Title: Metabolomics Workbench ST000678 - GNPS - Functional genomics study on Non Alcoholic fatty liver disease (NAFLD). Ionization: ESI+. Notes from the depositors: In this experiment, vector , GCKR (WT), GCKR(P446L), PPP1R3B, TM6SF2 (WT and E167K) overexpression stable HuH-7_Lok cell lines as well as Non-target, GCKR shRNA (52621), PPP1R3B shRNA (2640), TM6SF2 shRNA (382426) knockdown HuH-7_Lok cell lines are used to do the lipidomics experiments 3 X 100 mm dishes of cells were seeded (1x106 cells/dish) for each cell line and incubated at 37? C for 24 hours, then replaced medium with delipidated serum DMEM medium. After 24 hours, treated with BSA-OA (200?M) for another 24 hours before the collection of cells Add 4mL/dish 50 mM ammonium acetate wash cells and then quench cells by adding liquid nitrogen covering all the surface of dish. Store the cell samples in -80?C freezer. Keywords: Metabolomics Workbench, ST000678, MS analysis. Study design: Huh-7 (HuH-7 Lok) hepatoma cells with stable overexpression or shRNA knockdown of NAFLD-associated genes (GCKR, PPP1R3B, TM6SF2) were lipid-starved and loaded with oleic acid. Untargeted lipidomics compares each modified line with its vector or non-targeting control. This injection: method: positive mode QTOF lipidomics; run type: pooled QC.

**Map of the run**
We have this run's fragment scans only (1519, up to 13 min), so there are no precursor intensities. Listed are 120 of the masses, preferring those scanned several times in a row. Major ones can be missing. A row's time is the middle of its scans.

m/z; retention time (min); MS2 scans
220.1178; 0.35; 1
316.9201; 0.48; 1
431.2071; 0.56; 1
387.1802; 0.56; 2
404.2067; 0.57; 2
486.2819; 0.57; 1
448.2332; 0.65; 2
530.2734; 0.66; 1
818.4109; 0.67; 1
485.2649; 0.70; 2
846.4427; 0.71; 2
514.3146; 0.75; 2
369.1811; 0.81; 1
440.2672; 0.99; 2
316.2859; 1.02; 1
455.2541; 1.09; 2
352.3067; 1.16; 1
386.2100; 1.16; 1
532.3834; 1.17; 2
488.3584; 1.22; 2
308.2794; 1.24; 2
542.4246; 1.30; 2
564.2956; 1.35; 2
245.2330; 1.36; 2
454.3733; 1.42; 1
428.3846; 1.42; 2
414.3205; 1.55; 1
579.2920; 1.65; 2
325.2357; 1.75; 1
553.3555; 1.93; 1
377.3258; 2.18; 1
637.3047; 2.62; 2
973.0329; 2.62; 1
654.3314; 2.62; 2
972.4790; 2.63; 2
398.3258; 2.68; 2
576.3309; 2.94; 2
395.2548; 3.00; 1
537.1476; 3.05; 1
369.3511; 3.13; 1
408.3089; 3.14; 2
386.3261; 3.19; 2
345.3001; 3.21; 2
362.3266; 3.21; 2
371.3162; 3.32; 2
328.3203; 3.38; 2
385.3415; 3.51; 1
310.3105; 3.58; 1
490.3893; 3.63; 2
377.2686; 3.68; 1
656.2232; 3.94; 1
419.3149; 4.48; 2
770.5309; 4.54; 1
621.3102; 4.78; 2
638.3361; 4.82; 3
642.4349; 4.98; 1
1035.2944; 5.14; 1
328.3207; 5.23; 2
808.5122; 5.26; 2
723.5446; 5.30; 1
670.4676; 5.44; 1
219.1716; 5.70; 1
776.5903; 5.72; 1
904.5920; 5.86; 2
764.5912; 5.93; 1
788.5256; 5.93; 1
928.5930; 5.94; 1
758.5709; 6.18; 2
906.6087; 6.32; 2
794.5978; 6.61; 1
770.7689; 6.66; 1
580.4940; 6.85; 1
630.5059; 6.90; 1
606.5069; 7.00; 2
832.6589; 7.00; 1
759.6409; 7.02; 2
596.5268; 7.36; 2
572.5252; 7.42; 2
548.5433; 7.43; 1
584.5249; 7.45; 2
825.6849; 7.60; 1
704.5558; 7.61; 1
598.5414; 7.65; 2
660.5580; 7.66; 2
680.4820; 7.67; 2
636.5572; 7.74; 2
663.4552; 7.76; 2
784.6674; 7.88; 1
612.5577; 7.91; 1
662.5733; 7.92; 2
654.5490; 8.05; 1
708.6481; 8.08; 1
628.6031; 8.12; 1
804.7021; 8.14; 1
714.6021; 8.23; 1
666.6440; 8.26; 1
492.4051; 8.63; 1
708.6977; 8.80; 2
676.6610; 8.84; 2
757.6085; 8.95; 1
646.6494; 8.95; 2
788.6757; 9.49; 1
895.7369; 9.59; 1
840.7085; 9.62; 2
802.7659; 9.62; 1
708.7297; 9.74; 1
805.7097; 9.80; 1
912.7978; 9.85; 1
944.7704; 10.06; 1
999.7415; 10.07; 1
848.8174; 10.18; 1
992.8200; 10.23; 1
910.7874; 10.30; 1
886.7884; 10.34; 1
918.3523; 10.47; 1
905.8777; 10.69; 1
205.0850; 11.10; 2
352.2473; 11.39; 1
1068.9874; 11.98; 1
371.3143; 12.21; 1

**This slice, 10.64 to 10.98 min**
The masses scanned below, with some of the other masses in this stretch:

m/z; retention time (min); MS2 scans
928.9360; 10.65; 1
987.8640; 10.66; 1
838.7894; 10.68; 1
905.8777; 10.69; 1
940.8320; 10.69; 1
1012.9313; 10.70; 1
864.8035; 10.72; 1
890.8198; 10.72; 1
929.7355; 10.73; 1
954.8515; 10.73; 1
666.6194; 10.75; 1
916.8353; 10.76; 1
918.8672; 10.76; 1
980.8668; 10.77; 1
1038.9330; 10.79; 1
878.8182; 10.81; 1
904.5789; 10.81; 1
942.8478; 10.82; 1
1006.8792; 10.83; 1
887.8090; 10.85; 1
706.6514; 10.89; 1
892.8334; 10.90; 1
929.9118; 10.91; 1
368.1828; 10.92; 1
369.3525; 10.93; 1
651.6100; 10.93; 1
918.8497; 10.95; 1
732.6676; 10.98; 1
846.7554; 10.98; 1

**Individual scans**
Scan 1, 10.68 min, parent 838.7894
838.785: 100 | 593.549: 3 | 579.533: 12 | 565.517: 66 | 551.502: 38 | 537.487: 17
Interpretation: Lipid: TG 49:0 (C52H100O6, [M+NH4]+).
Peak formulas, by exact mass: 537.487 C34H65O4+ | 551.502 C35H67O4+ | 565.517 C36H69O4+ | 579.533 C37H71O4+ | 593.549 C38H73O4+ | 838.785 precursor

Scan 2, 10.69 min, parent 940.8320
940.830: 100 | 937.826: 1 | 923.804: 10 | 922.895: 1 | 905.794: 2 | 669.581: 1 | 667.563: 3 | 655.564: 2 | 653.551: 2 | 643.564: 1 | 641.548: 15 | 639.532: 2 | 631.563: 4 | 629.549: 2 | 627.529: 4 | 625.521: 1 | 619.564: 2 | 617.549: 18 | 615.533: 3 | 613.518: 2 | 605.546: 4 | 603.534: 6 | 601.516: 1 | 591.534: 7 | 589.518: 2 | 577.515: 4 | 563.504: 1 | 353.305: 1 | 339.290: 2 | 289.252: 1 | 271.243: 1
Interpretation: Level 3: TG 57:5 | C60H106O6 | [M+NH4]+.
Peak formulas, by exact mass: 271.243 C20H31+ | 289.252 C20H33O+ | 339.290 C21H39O3+ | 563.504 C36H67O4+ | 577.515 C37H69O4+ | 589.518 C38H69O4+ | 591.534 C38H71O4+ | 603.534 C39H71O4+ | 605.546 C39H73O4+ | 613.518 C40H69O4+ | 615.533 C40H71O4+ | 617.549 C40H73O4+ | 619.564 C40H75O4+ | 625.521 C41H69O4+ | 627.529 C41H71O4+ | 629.549 C41H73O4+ | 631.563 C41H75O4+ | 639.532 C42H71O4+ | 641.548 C42H73O4+ | 643.564 C42H75O4+ | 653.551 C43H73O4+ | 655.564 C43H75O4+ | 667.563 C44H75O4+ | 669.581 C44H77O4+ | 905.794 C60H105O5+ loss of H2O + NH3 | 923.804 C60H107O6+ loss of NH3 | 940.830 precursor

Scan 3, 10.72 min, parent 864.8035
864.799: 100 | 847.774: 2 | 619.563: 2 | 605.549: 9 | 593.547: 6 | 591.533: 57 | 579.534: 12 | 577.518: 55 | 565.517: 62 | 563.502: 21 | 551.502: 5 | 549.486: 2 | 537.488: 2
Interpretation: [M+NH4]+ of TG 51:1, C54H102O6 (rule-based lipid annotation).
Peak formulas, by exact mass: 551.502 C35H67O4+ | 563.502 C36H67O4+ | 565.517 C36H69O4+ | 577.518 C37H69O4+ | 579.534 C37H71O4+ | 591.533 C38H71O4+ | 593.547 C38H73O4+ | 605.549 C39H73O4+ | 864.799 precursor

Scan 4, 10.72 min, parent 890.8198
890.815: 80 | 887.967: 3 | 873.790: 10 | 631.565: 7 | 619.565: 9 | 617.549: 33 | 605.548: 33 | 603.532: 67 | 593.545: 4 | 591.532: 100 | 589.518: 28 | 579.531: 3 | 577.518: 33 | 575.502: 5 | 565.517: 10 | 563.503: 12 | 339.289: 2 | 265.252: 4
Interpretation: Lipid: TG 53:2 (C56H104O6, [M+NH4]+).
Peak formulas, by exact mass: 563.503 C36H67O4+ | 565.517 C36H69O4+ | 575.502 C37H67O4+ | 577.518 C37H69O4+ | 589.518 C38H69O4+ | 591.532 C38H71O4+ | 603.532 C39H71O4+ | 605.548 C39H73O4+ | 617.549 C40H73O4+ | 619.565 C40H75O4+ | 631.565 C41H75O4+ | 873.790 C56H105O6+ loss of NH3 | 890.815 precursor

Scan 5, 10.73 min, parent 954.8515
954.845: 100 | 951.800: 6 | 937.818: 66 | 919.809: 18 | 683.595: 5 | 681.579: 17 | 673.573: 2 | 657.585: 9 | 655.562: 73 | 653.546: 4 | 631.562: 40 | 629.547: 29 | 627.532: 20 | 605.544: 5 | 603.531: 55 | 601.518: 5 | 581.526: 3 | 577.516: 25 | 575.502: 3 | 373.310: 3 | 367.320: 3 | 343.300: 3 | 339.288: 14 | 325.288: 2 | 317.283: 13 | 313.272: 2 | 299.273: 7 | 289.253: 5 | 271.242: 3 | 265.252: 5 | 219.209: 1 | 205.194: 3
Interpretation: [M+NH4]+ of TG 58:5, C61H108O6 (rule-based lipid annotation).
Peak formulas, by exact mass: 265.252 C18H33O+ | 271.242 C20H31+ | 289.253 C20H33O+ | 299.273 C22H35+ | 317.283 C22H37O+ | 339.288 C21H39O3+ | 343.300 C24H39O+ | 367.320 C23H43O3+ | 577.516 C37H69O4+ | 581.526 C40H69O2+ | 601.518 C39H69O4+ | 603.531 C39H71O4+ | 627.532 C41H71O4+ | 629.547 C41H73O4+ | 631.562 C41H75O4+ | 653.546 C43H73O4+ | 655.562 C43H75O4+ | 657.585 C43H77O4+ | 681.579 C45H77O4+ | 683.595 C45H79O4+ | 919.809 C61H107O5+ loss of H2O + NH3 | 937.818 C61H109O6+ loss of NH3 | 954.845 precursor

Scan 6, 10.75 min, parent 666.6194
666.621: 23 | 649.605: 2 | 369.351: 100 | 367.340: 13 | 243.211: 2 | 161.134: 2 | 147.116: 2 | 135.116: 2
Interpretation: Level 3: CE 18:2 | C45H76O2 | [M+NH4]+.
Peak formulas, by exact mass: 369.351 C27H45+ | 666.621 precursor

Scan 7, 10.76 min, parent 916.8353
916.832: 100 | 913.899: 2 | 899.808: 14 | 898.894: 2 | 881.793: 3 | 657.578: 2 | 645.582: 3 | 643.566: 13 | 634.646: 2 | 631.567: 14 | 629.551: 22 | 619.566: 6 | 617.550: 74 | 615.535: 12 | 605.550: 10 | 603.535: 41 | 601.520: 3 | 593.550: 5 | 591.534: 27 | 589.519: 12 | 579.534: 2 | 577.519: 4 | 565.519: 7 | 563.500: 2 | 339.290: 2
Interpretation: Lipid: TG 55:3 (C58H106O6, [M+NH4]+).
Peak formulas, by exact mass: 565.519 C36H69O4+ | 577.519 C37H69O4+ | 589.519 C38H69O4+ | 591.534 C38H71O4+ | 593.550 C38H73O4+ | 603.535 C39H71O4+ | 605.550 C39H73O4+ | 615.535 C40H71O4+ | 617.550 C40H73O4+ | 619.566 C40H75O4+ | 629.551 C41H73O4+ | 631.567 C41H75O4+ | 643.566 C42H75O4+ | 645.582 C42H77O4+ | 881.793 C58H105O5+ loss of H2O + NH3 | 899.808 C58H107O6+ loss of NH3 | 916.832 precursor

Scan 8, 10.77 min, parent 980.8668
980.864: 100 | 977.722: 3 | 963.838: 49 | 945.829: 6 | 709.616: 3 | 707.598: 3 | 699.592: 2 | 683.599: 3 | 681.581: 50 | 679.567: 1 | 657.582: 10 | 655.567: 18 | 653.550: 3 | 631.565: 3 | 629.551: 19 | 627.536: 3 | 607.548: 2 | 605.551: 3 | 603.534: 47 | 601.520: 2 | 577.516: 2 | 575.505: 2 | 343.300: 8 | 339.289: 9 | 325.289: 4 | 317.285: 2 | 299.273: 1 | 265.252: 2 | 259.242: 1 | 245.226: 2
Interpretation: Lipid: TG 60:6 (C63H110O6, [M+NH4]+).
Peak formulas, by exact mass: 245.226 C18H29+ | 265.252 C18H33O+ | 325.289 C24H37+ | 339.289 C21H39O3+ | 343.300 C24H39O+ | 577.516 C37H69O4+ | 601.520 C39H69O4+ | 603.534 C39H71O4+ | 605.551 C39H73O4+ | 627.536 C41H71O4+ | 629.551 C41H73O4+ | 631.565 C41H75O4+ | 653.550 C43H73O4+ | 655.567 C43H75O4+ | 657.582 C43H77O4+ | 681.581 C45H77O4+ | 683.599 C45H79O4+ | 707.598 C47H79O4+ | 709.616 C47H81O4+ | 945.829 C63H109O5+ loss of H2O + NH3 | 963.838 C63H111O6+ loss of NH3 | 980.864 precursor

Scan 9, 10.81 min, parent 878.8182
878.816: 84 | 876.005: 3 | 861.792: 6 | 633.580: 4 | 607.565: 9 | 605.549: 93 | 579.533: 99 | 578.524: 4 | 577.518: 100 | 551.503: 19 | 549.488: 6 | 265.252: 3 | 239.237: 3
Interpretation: [M+NH4]+ of TG 52:1, C55H104O6 (rule-based lipid annotation).
Peak formulas, by exact mass: 549.488 C35H65O4+ | 551.503 C35H67O4+ | 577.518 C37H69O4+ | 579.533 C37H71O4+ | 605.549 C39H73O4+ | 607.565 C39H75O4+ | 633.580 C41H77O4+ | 861.792 C55H105O6+ loss of NH3 | 878.816 precursor

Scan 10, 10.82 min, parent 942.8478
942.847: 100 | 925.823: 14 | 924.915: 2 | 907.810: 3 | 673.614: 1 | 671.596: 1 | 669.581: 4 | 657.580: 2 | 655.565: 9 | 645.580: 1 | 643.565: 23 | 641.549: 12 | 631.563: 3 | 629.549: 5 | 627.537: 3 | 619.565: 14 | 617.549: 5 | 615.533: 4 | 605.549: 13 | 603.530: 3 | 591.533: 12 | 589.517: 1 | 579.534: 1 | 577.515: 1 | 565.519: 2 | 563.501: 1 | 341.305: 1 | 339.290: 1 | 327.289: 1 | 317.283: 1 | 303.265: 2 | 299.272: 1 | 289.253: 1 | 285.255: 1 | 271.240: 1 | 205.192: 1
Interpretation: Level 3: TG 57:4 | C60H108O6 | [M+NH4]+.
Peak formulas, by exact mass: 289.253 C20H33O+ | 317.283 C22H37O+ | 339.290 C21H39O3+ | 565.519 C36H69O4+ | 577.515 C37H69O4+ | 591.533 C38H71O4+ | 603.530 C39H71O4+ | 605.549 C39H73O4+ | 615.533 C40H71O4+ | 617.549 C40H73O4+ | 619.565 C40H75O4+ | 627.537 C41H71O4+ | 629.549 C41H73O4+ | 631.563 C41H75O4+ | 641.549 C42H73O4+ | 643.565 C42H75O4+ | 645.580 C42H77O4+ | 655.565 C43H75O4+ | 657.580 C43H77O4+ | 669.581 C44H77O4+ | 907.810 C60H107O5+ loss of H2O + NH3 | 925.823 C60H109O6+ loss of NH3 | 942.847 precursor

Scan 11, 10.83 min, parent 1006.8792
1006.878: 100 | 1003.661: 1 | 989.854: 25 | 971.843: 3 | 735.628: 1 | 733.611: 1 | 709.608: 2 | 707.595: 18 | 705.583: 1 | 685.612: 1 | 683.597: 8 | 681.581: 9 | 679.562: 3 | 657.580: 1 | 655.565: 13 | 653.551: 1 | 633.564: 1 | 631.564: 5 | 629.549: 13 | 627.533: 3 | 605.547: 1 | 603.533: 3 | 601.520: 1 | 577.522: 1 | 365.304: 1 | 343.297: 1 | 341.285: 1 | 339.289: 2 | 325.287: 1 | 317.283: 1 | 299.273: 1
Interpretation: Level 3: TG 62:7 | C65H112O6 | [M+NH4]+.
Peak formulas, by exact mass: 339.289 C21H39O3+ | 343.297 C24H39O+ | 601.520 C39H69O4+ | 603.533 C39H71O4+ | 627.533 C41H71O4+ | 629.549 C41H73O4+ | 631.564 C41H75O4+ | 653.551 C43H73O4+ | 655.565 C43H75O4+ | 657.580 C43H77O4+ | 679.562 C45H75O4+ | 681.581 C45H77O4+ | 683.597 C45H79O4+ | 685.612 C45H81O4+ | 707.595 C47H79O4+ | 709.608 C47H81O4+ | 733.611 C49H81O4+ | 971.843 C65H111O5+ loss of H2O + NH3 | 989.854 C65H113O6+ loss of NH3 | 1006.878 precursor

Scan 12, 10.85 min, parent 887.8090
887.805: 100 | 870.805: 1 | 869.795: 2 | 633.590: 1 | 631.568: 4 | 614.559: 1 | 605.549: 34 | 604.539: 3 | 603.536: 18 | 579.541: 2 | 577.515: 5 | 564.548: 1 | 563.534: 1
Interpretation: Ion C57H107O6+, likely [M+H]+ of C57H106O6; structure open.
Peak formulas, by exact mass: 577.515 C37H69O4+ | 603.536 C39H71O4+ | 605.549 C39H73O4+ | 631.568 C41H75O4+ | 869.795 C57H105O5+ loss of H2O | 887.805 precursor

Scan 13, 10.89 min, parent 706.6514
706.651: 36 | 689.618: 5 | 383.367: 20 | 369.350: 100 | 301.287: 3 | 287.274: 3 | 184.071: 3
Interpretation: Level 3: CE 21:3 | C48H80O2 | [M+NH4]+.
Peak formulas, by exact mass: 369.350 C27H45+ | 383.367 C28H47+ | 689.618 C48H81O2+ loss of NH3 | 706.651 precursor

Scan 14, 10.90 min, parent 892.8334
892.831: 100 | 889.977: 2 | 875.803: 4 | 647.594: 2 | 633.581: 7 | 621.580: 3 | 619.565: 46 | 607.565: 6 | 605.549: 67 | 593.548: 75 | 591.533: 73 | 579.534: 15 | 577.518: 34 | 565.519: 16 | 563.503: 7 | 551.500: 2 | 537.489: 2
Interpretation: Lipid: TG 53:1 (C56H106O6, [M+NH4]+).
Peak formulas, by exact mass: 563.503 C36H67O4+ | 565.519 C36H69O4+ | 577.518 C37H69O4+ | 579.534 C37H71O4+ | 591.533 C38H71O4+ | 593.548 C38H73O4+ | 605.549 C39H73O4+ | 607.565 C39H75O4+ | 619.565 C40H75O4+ | 621.580 C40H77O4+ | 633.581 C41H77O4+ | 875.803 C56H107O6+ loss of NH3 | 892.831 precursor

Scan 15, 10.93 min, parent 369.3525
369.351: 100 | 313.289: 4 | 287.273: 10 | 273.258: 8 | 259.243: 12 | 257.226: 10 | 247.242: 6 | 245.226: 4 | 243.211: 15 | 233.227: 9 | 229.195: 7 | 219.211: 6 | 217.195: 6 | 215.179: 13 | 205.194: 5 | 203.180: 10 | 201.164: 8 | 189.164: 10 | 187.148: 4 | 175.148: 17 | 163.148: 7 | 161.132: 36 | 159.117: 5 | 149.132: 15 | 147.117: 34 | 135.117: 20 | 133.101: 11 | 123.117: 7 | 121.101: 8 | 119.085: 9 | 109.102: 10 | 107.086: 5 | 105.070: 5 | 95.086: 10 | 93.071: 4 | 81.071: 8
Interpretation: The ion is C27H45+.
Peak formulas, by exact mass: 81.071 C6H9+ | 93.071 C7H9+ | 95.086 C7H11+ | 105.070 C8H9+ | 107.086 C8H11+ | 109.102 C8H13+ | 119.085 C9H11+ | 121.101 C9H13+ | 123.117 C9H15+ | 133.101 C10H13+ | 135.117 C10H15+ | 147.117 C11H15+ | 149.132 C11H17+ | 159.117 C12H15+ | 161.132 C12H17+ | 163.148 C12H19+ | 175.148 C13H19+ | 187.148 C14H19+ | 189.164 C14H21+ | 201.164 C15H21+ | 203.180 C15H23+ | 205.194 C15H25+ | 215.179 C16H23+ | 217.195 C16H25+ | 219.211 C16H27+ | 229.195 C17H25+ | 233.227 C17H29+ | 243.211 C18H27+ | 245.226 C18H29+ | 247.242 C18H31+ | 257.226 C19H29+ | 259.243 C19H31+ | 273.258 C20H33+ loss of C7H12 | 287.273 C21H35+ loss of C6H10 | 313.289 C23H37+ loss of C4H8 | 369.351 precursor

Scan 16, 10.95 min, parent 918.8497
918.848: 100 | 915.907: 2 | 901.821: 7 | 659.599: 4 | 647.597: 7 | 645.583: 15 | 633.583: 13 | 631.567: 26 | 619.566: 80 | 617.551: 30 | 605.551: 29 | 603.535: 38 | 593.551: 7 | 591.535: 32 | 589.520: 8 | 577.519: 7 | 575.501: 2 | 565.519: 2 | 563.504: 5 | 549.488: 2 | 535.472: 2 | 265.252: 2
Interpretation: Level 3: TG 55:2 | C58H108O6 | [M+NH4]+. Sum composition; the individual chains are not resolved.
Peak formulas, by exact mass: 563.504 C36H67O4+ | 577.519 C37H69O4+ | 589.520 C38H69O4+ | 591.535 C38H71O4+ | 593.551 C38H73O4+ | 603.535 C39H71O4+ | 605.551 C39H73O4+ | 617.551 C40H73O4+ | 619.566 C40H75O4+ | 631.567 C41H75O4+ | 633.583 C41H77O4+ | 645.583 C42H77O4+ | 647.597 C42H79O4+ | 659.599 C43H79O4+ | 901.821 C58H109O6+ loss of NH3 | 918.848 precursor

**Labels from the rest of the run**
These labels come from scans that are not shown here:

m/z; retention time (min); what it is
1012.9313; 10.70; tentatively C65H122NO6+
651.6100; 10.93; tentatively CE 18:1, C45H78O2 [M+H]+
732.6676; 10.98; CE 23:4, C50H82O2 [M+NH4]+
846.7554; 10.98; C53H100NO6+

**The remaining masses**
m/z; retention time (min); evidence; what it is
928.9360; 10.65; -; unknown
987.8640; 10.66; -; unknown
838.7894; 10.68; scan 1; TG 49:0, C52H100O6 [M+NH4]+
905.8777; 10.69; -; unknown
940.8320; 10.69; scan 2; TG 57:5, C60H106O6 [M+NH4]+
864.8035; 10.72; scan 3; TG 51:1, C54H102O6 [M+NH4]+
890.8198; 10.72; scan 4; TG 53:2, C56H104O6 [M+NH4]+
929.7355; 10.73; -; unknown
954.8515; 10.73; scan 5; TG 58:5, C61H108O6 [M+NH4]+
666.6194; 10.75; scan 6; CE 18:2, C45H76O2 [M+NH4]+
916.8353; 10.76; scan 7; TG 55:3, C58H106O6 [M+NH4]+
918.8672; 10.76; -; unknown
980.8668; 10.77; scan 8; TG 60:6, C63H110O6 [M+NH4]+
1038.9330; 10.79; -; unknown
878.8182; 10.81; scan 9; TG 52:1, C55H104O6 [M+NH4]+
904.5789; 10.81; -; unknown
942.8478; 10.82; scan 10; TG 57:4, C60H108O6 [M+NH4]+
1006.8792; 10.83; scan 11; TG 62:7, C65H112O6 [M+NH4]+
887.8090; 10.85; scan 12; probably C57H106O6 [M+H]+
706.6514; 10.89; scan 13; CE 21:3, C48H80O2 [M+NH4]+
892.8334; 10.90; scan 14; TG 53:1, C56H106O6 [M+NH4]+
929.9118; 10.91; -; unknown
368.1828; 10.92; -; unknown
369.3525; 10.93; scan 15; C27H45+
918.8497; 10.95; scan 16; TG 55:2, C58H108O6 [M+NH4]+